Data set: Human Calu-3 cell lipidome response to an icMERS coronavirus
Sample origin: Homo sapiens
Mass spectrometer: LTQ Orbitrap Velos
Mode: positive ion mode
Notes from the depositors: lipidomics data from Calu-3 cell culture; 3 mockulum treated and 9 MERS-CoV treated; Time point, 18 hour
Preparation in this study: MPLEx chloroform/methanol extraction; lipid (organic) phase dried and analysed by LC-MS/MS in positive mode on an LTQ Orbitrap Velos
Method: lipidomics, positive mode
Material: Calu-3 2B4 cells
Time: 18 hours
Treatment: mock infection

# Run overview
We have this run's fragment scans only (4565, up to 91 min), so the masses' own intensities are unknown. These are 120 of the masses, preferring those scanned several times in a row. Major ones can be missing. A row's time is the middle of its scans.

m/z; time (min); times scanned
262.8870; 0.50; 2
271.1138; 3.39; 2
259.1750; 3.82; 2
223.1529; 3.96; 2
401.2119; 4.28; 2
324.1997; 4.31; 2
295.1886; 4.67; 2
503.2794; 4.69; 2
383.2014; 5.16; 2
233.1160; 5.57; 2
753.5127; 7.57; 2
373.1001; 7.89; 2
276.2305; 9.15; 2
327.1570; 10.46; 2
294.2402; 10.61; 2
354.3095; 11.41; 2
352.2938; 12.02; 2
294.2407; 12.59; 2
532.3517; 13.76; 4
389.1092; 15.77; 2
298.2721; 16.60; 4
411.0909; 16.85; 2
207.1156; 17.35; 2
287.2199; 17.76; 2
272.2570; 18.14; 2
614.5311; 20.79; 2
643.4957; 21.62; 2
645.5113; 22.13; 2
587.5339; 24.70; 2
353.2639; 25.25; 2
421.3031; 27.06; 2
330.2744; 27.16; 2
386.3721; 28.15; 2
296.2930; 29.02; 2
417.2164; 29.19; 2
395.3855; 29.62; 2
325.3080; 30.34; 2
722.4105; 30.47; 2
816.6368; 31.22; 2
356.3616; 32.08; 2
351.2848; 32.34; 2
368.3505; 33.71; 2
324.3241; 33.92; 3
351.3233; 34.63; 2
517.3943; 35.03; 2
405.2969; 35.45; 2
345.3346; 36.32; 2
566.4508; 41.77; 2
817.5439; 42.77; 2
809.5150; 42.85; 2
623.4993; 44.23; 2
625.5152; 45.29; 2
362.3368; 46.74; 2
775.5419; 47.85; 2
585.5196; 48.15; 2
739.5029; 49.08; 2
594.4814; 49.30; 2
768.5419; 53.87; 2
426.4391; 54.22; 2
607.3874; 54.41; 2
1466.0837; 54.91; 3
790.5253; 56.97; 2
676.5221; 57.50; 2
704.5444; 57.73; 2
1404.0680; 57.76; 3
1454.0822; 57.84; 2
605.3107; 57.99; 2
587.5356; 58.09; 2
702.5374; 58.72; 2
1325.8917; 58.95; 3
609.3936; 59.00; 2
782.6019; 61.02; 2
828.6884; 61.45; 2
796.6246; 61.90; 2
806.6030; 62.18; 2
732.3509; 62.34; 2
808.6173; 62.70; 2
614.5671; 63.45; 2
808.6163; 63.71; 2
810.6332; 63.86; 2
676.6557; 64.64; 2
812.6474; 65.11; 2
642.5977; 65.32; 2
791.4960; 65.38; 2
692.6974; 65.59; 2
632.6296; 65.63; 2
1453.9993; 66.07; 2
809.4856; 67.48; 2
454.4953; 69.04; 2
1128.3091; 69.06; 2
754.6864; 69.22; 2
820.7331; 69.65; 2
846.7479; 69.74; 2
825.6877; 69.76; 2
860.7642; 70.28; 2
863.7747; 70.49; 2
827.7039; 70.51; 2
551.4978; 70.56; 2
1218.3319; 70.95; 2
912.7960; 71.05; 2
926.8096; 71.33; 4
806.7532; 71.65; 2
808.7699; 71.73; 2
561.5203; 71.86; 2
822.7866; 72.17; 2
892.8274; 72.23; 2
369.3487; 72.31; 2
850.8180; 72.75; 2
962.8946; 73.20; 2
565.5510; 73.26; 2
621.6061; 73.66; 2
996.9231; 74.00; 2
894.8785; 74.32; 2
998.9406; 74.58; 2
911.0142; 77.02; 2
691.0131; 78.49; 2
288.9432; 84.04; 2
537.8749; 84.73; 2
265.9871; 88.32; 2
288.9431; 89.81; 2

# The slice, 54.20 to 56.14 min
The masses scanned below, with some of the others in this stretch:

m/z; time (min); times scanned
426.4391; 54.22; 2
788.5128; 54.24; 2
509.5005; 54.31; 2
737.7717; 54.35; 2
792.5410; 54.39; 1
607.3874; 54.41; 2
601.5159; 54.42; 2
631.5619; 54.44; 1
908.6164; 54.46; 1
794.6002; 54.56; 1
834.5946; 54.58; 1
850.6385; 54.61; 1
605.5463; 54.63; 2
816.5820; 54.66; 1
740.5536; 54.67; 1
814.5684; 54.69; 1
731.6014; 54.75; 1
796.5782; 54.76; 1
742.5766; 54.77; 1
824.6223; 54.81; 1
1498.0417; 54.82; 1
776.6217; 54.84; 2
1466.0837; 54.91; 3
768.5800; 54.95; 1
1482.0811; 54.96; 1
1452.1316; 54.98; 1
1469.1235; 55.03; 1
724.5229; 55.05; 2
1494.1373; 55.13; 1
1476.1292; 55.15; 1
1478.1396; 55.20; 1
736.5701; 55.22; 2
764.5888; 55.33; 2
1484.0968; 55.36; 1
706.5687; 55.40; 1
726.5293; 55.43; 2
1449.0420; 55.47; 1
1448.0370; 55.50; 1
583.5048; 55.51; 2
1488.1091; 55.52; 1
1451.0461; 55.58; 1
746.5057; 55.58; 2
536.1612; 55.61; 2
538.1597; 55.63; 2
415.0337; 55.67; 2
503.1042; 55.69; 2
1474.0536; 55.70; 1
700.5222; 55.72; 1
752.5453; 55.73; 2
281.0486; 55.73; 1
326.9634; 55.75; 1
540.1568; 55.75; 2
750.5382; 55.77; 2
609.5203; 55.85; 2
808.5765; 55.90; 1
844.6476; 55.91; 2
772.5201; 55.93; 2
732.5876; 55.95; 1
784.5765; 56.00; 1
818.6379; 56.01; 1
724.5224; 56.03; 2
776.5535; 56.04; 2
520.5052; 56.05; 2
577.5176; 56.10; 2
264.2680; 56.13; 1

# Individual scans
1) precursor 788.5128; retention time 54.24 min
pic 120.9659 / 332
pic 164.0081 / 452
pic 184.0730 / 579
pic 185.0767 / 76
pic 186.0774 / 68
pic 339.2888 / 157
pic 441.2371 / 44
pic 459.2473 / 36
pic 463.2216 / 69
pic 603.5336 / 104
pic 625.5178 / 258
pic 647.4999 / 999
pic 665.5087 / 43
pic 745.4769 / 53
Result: Ion formula probably C43H76NNaO8P+. Estimated probability 0.84. Likely class: Glycerophospholipids.
Assigned peaks: 164.0081 = C2H8NNaO4P+; 339.2888 = C21H39O3+; 603.5336 = C39H71O4+ (C4H5NNaO4P lost); 745.4769 = C41H71NaO8P+ (C2H5N lost)

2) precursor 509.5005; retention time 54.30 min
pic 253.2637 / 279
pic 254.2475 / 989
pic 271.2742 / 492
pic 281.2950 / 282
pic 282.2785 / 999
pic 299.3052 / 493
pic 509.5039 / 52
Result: Ion C32H65N2O2+, likely [M+H]+ of C32H64N2O2; structure open. Estimated probability 0.92. Likely class: Fatty Acyls.
Assigned peaks: 253.2637 = C16H33N2+; 254.2475 = C16H32NO+; 271.2742 = C16H35N2O+; 281.2950 = C18H37N2+; 282.2785 = C18H36NO+; 299.3052 = C18H39N2O+; 509.5039 = C32H65N2O2+ (precursor)
Ranked candidates for C32H64N2O2 [M+H]+: N-[2-(tetradecanoylamino)ethyl]hexadecanamide, CCCCCCCCCCCCCCCC(=O)NCCNC(=O)CCCCCCCCCCCCC: 0.50; other: 0.50

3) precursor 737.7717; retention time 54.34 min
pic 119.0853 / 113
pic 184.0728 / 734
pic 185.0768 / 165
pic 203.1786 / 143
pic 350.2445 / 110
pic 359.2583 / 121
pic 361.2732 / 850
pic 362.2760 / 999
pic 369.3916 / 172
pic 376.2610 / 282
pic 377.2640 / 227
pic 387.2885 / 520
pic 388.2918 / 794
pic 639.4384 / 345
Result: Low-mass fragments fit 119.0853 C9H11+.

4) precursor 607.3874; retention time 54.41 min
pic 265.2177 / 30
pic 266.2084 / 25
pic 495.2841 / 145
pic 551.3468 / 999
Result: Ion formula probably C38H56O4P+. This scan alone may not settle the call.

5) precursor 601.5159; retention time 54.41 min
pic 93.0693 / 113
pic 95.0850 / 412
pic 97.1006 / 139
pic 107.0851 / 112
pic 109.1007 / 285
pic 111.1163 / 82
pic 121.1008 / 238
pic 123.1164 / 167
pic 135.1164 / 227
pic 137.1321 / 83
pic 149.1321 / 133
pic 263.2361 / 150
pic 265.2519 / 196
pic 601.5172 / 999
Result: Ion C39H69O4+, likely [M+H-H2O]+ of C39H70O5; structure open. Estimated probability 0.84.
Assigned peaks: 93.0693 = C7H9+; 95.0850 = C7H11+; 97.1006 = C7H13+; 107.0851 = C8H11+; 109.1007 = C8H13+; 111.1163 = C8H15+; 121.1008 = C9H13+; 123.1164 = C9H15+; 135.1164 = C10H15+; 137.1321 = C10H17+; 149.1321 = C11H17+; 263.2361 = C18H31O+; 265.2519 = C18H33O+; 601.5172 = C39H69O4+ (precursor)

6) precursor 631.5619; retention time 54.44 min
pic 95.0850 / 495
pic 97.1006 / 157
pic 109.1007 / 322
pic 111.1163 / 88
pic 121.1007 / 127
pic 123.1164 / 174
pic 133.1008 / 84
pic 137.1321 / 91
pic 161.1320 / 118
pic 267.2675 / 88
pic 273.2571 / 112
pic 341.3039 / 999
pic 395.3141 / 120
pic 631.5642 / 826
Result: Ion C41H75O4+, likely [M+H-H2O]+ of C41H76O5; structure open. Estimated probability 0.91. Likely class: Glycerolipids.
Assigned peaks: 95.0850 = C7H11+; 97.1006 = C7H13+; 109.1007 = C8H13+; 111.1163 = C8H15+; 121.1007 = C9H13+; 123.1164 = C9H15+; 133.1008 = C10H13+; 137.1321 = C10H17+; 161.1320 = C12H17+; 267.2675 = C18H35O+; 273.2571 = C20H33+; 341.3039 = C21H41O3+; 395.3141 = C24H43O4+; 631.5642 = C41H75O4+ (precursor)

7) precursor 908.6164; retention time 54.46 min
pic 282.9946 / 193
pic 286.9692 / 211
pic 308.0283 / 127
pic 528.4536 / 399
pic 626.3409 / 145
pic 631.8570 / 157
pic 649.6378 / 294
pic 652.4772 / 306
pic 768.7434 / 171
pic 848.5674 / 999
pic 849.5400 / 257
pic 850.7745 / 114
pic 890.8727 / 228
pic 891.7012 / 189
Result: Ion formula probably C47H91NO13P+. This scan alone may not settle the call.

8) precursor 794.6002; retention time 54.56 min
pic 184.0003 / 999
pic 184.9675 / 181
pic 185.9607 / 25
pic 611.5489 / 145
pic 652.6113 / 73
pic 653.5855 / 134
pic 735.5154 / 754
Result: Ion formula probably C46H85NO7P+.
Assigned peaks: 184.0003 = C3H7NO6P+; 611.5489 = C38H76O3P+ (C8H9NO4 lost); 653.5855 = C44H77O3+ (C2H8NO4P lost)

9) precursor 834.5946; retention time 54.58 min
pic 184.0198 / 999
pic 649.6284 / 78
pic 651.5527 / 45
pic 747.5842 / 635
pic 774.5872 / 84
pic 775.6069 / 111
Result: Ion formula probably C48H85NO8P+. This scan alone may not settle the call.

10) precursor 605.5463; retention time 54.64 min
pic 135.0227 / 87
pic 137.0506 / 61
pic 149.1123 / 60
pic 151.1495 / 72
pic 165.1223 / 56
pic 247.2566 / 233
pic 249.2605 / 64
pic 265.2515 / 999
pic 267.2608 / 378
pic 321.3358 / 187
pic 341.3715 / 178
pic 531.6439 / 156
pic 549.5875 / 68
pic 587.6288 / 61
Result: Ion formula probably C39H73O4+.

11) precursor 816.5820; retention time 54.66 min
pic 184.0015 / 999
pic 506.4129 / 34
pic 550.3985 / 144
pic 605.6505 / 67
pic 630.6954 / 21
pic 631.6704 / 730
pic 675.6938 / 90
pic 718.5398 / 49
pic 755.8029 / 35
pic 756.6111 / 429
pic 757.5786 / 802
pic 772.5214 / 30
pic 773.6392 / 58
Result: Ion formula probably C48H83NO7P+. This ion alone may not settle the call.

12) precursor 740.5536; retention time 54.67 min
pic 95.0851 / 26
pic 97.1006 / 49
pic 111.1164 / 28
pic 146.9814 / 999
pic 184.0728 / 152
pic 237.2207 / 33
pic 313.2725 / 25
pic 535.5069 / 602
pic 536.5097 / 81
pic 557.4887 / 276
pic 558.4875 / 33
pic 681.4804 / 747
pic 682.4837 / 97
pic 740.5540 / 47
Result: Tentatively the lipid PC O-32:1 (C40H80NO7P, [M+Na]+). Estimated probability 0.54.
Assigned peaks: 97.1006 = C7H13+; 146.9814 = C2H5NaO4P+; 681.4804 = C37H71NaO7P+ (C3H9N lost); 740.5540 = C40H80NNaO7P+ (precursor)

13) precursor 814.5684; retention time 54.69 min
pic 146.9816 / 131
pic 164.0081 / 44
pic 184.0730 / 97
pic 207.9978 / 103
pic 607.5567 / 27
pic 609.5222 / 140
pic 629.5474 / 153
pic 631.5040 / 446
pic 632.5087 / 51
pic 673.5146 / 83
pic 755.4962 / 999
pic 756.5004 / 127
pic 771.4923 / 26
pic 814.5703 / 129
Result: Likely the lipid PC O-38:6 (C46H82NO7P, [M+Na]+). Estimated probability 0.80.
Assigned peaks: 146.9816 = C2H5NaO4P+; 164.0081 = C2H8NNaO4P+; 207.9978 = C3H8NNaO6P+; 755.4962 = C43H73NaO7P+ (C3H9N lost); 814.5703 = C46H82NNaO7P+ (precursor)

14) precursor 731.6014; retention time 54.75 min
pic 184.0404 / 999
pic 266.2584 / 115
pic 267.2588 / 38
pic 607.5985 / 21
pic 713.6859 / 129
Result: Composition C41H84N2O6P+; not identified further. This scan alone may not settle the call.

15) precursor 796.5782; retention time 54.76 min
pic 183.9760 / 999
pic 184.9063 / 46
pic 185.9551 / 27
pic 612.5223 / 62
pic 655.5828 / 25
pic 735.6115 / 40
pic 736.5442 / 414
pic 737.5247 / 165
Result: Ion formula probably C45H83NO8P+. This scan alone may not settle the call. Estimated probability 0.71.

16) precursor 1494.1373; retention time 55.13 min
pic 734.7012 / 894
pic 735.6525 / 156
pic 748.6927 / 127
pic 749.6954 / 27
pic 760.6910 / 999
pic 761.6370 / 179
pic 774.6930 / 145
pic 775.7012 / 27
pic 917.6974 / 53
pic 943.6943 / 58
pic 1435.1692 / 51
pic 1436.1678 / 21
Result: Ion formula probably C80H164N2NaO16P2+. This ion alone may not settle the call. Much of the strong signal is not assigned to this ion.

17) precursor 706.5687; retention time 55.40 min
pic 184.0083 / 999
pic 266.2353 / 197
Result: Ion formula probably C39H81NO7P+. This scan alone may not settle the call.

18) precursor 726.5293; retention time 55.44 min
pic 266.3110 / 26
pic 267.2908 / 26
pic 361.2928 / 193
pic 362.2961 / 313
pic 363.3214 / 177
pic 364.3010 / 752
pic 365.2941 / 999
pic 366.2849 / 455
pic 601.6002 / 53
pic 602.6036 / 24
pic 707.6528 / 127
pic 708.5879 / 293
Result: Ion formula probably C41H75NO7P+. The selected precursor is its M+2 isotope peak.

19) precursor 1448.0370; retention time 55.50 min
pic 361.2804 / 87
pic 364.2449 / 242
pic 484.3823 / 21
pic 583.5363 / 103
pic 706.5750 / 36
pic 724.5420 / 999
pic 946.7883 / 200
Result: Ion formula probably C82H149N2O14P2+. This ion alone may not settle the call. Much of the strong signal is not assigned to this ion.

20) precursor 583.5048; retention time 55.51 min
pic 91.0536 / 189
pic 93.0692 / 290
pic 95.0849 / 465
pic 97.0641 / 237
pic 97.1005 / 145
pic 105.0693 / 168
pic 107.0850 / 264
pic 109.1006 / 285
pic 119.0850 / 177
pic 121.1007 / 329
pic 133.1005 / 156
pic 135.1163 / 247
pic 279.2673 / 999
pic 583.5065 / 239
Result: Ion formula probably C39H67O3+. Estimated probability 0.51.
Assigned peaks: 91.0536 = C7H7+; 93.0692 = C7H9+; 95.0849 = C7H11+; 97.0641 = C6H9O+; 97.1005 = C7H13+; 105.0693 = C8H9+; 107.0850 = C8H11+; 109.1006 = C8H13+; 119.0850 = C9H11+; 121.1007 = C9H13+; 133.1005 = C10H13+; 135.1163 = C10H15+; 279.2673 = C19H35O+; 583.5065 = C39H67O3+ (precursor)

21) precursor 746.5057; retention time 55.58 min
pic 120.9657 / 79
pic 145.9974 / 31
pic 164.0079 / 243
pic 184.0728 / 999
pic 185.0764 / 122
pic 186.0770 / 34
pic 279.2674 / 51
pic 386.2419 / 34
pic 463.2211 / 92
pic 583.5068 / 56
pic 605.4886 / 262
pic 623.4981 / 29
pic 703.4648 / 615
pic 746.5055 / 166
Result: Ion formula probably C41H74NNaO7P+. Estimated probability 0.72. Likely class: Glycerophospholipids.
Assigned peaks: 164.0079 = C2H8NNaO4P+; 279.2674 = C19H35O+; 463.2211 = C23H37NaO6P+; 605.4886 = C39H66NaO3+ (C2H8NO4P lost); 703.4648 = C39H69NaO7P+ (C2H5N lost); 746.5055 = C41H74NNaO7P+ (precursor)

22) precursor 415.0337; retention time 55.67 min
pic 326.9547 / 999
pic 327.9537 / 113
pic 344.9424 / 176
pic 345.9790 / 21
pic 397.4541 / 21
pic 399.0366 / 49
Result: Reads as inorganic or metal-containing ion. Estimated probability 0.80.

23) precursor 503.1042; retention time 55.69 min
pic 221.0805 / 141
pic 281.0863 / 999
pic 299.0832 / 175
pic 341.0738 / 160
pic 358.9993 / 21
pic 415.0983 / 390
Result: Reads as siloxane background ion. This scan alone may not settle the call. Estimated probability 0.93.

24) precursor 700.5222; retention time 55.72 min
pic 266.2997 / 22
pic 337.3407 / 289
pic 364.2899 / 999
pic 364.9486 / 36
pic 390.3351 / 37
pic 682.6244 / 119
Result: Composition C39H75NO7P+; not identified further. This scan alone may not settle the call.

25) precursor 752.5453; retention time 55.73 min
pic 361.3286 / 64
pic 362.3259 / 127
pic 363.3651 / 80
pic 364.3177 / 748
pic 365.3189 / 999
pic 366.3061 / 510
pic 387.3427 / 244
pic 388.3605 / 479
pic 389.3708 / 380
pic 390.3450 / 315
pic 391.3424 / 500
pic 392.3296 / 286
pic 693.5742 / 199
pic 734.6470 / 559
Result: Ion formula probably C43H77NO7P+. The selected precursor is its M+2 isotope peak.

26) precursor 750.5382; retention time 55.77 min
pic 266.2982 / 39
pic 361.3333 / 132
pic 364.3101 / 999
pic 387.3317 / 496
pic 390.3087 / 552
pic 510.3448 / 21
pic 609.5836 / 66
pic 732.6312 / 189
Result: Ion formula probably C43H77NO7P+. Estimated probability 0.89. Likely class: Glycerophospholipids. This scan alone may not settle the call.
Assigned peaks: 361.3333 = C24H43NO+•

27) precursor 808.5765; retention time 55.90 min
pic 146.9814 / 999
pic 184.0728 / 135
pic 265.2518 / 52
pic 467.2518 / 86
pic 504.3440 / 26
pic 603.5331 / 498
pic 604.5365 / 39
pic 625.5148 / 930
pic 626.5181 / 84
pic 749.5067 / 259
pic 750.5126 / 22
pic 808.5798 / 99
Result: Composition C44H84NNaO8P+; not identified further. Estimated probability 0.95. Likely class: Glycerophospholipids.
Assigned peaks: 146.9814 = C2H5NaO4P+; 265.2518 = C18H33O+; 467.2518 = C23H41NaO6P+; 749.5067 = C41H75NaO8P+ (C3H9N lost); 808.5798 = C44H84NNaO8P+ (precursor)

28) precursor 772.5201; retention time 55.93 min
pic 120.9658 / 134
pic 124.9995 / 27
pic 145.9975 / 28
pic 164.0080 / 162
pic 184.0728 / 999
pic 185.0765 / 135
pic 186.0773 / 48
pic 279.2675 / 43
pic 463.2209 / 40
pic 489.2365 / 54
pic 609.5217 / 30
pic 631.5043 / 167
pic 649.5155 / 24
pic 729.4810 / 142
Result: Ion formula probably C43H76NNaO7P+. Estimated probability 0.76. Likely class: Glycerophospholipids.
Assigned peaks: 164.0080 = C2H8NNaO4P+; 279.2675 = C19H35O+; 489.2365 = C25H39NaO6P+; 631.5043 = C41H68NaO3+ (C2H8NO4P lost); 729.4810 = C41H71NaO7P+ (C2H5N lost)

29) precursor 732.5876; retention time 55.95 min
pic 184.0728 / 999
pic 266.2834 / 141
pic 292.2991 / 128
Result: Likely the lipid PC O-33:1 (C41H82NO7P, [M+H]+). Estimated probability 0.72.
Assigned peaks: 184.0728 = C5H15NO4P+; 266.2834 = C18H36N+; 292.2991 = C20H38N+

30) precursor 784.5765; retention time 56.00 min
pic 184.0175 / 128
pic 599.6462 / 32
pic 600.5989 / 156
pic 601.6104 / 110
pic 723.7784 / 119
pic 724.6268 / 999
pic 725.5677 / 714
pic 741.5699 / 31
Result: Ion formula probably C44H83NO8P+. This scan alone may not settle the call. Much of the strong signal is not assigned to this ion.

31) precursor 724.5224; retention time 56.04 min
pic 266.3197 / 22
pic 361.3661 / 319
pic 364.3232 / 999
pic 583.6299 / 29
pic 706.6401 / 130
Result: Composition C41H75NO7P+; not identified further. Estimated probability 0.98. Likely class: Glycerophospholipids. This scan alone may not settle the call.

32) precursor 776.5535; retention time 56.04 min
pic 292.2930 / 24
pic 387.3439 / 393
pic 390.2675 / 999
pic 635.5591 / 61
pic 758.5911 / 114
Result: Composition C45H79NO7P+; not identified further. Estimated probability 0.96. Likely class: Glycerophospholipids. This scan alone may not settle the call.

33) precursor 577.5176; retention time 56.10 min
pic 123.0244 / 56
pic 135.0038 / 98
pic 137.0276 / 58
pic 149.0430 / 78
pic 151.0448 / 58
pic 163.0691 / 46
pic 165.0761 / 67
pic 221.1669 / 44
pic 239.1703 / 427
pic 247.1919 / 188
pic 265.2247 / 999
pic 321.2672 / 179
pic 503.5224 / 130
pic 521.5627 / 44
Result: Ion formula probably C37H69O4+. This scan alone may not settle the call.

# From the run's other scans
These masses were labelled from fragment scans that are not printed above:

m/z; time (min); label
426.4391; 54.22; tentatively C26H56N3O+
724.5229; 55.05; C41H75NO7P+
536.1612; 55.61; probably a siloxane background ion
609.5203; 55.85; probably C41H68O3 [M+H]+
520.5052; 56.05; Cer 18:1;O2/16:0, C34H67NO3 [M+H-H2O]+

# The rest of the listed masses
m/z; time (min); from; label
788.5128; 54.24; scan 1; tentatively C43H76NNaO8P+
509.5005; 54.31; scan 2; probably C32H64N2O2 [M+H]+
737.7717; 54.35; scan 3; unlabelled
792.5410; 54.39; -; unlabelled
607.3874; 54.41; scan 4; tentatively C38H56O4P+
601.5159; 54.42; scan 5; probably C39H70O5 [M+H-H2O]+
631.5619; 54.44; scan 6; probably C41H76O5 [M+H-H2O]+
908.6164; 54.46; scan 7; tentatively C47H91NO13P+
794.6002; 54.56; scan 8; tentatively C46H85NO7P+
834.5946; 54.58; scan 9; tentatively C48H85NO8P+
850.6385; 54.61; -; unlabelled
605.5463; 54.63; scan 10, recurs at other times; tentatively C39H73O4+ (perhaps background, or a peak's tail)
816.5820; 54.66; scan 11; tentatively C48H83NO7P+
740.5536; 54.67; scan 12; tentatively PC O-32:1, C40H80NO7P [M+Na]+
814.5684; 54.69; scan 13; likely PC O-38:6, C46H82NO7P [M+Na]+
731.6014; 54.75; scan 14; probably C41H84N2O6P+
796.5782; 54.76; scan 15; tentatively C45H83NO8P+
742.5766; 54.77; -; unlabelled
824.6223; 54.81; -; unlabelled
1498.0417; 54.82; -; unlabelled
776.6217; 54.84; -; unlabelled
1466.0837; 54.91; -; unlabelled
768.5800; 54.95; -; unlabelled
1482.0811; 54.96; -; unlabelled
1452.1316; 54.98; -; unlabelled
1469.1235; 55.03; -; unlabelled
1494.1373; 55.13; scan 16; tentatively C80H164N2NaO16P2+ (the spectrum may be mixed)
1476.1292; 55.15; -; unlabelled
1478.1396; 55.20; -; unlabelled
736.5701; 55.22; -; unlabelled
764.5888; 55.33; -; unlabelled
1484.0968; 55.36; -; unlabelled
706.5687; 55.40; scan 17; tentatively C39H81NO7P+
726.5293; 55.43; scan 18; perhaps an isotope peak of C41H75NO7P+
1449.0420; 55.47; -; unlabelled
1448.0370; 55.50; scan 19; tentatively C82H149N2O14P2+ (the spectrum may be mixed)
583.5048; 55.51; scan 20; tentatively C39H67O3+
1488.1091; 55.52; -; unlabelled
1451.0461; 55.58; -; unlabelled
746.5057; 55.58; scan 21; tentatively C41H74NNaO7P+
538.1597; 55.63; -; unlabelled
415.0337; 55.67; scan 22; probably an inorganic or metal-containing ion
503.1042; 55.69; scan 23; probably a siloxane background ion
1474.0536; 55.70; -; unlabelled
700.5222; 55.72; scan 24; probably C39H75NO7P+
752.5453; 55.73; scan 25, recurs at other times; perhaps an isotope peak of C43H77NO7P+ (perhaps background, or a peak's tail)
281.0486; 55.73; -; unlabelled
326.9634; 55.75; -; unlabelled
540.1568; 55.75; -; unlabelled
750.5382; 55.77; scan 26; tentatively C43H77NO7P+
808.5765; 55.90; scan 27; C44H84NNaO8P+
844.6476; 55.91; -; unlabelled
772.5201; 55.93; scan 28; tentatively C43H76NNaO7P+
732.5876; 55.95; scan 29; likely PC O-33:1, C41H82NO7P [M+H]+
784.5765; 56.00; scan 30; tentatively C44H83NO8P+ (the spectrum may be mixed)
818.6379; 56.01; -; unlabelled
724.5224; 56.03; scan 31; probably C41H75NO7P+
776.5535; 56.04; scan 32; probably C45H79NO7P+
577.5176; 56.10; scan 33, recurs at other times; tentatively C37H69O4+ (perhaps background, or a peak's tail)
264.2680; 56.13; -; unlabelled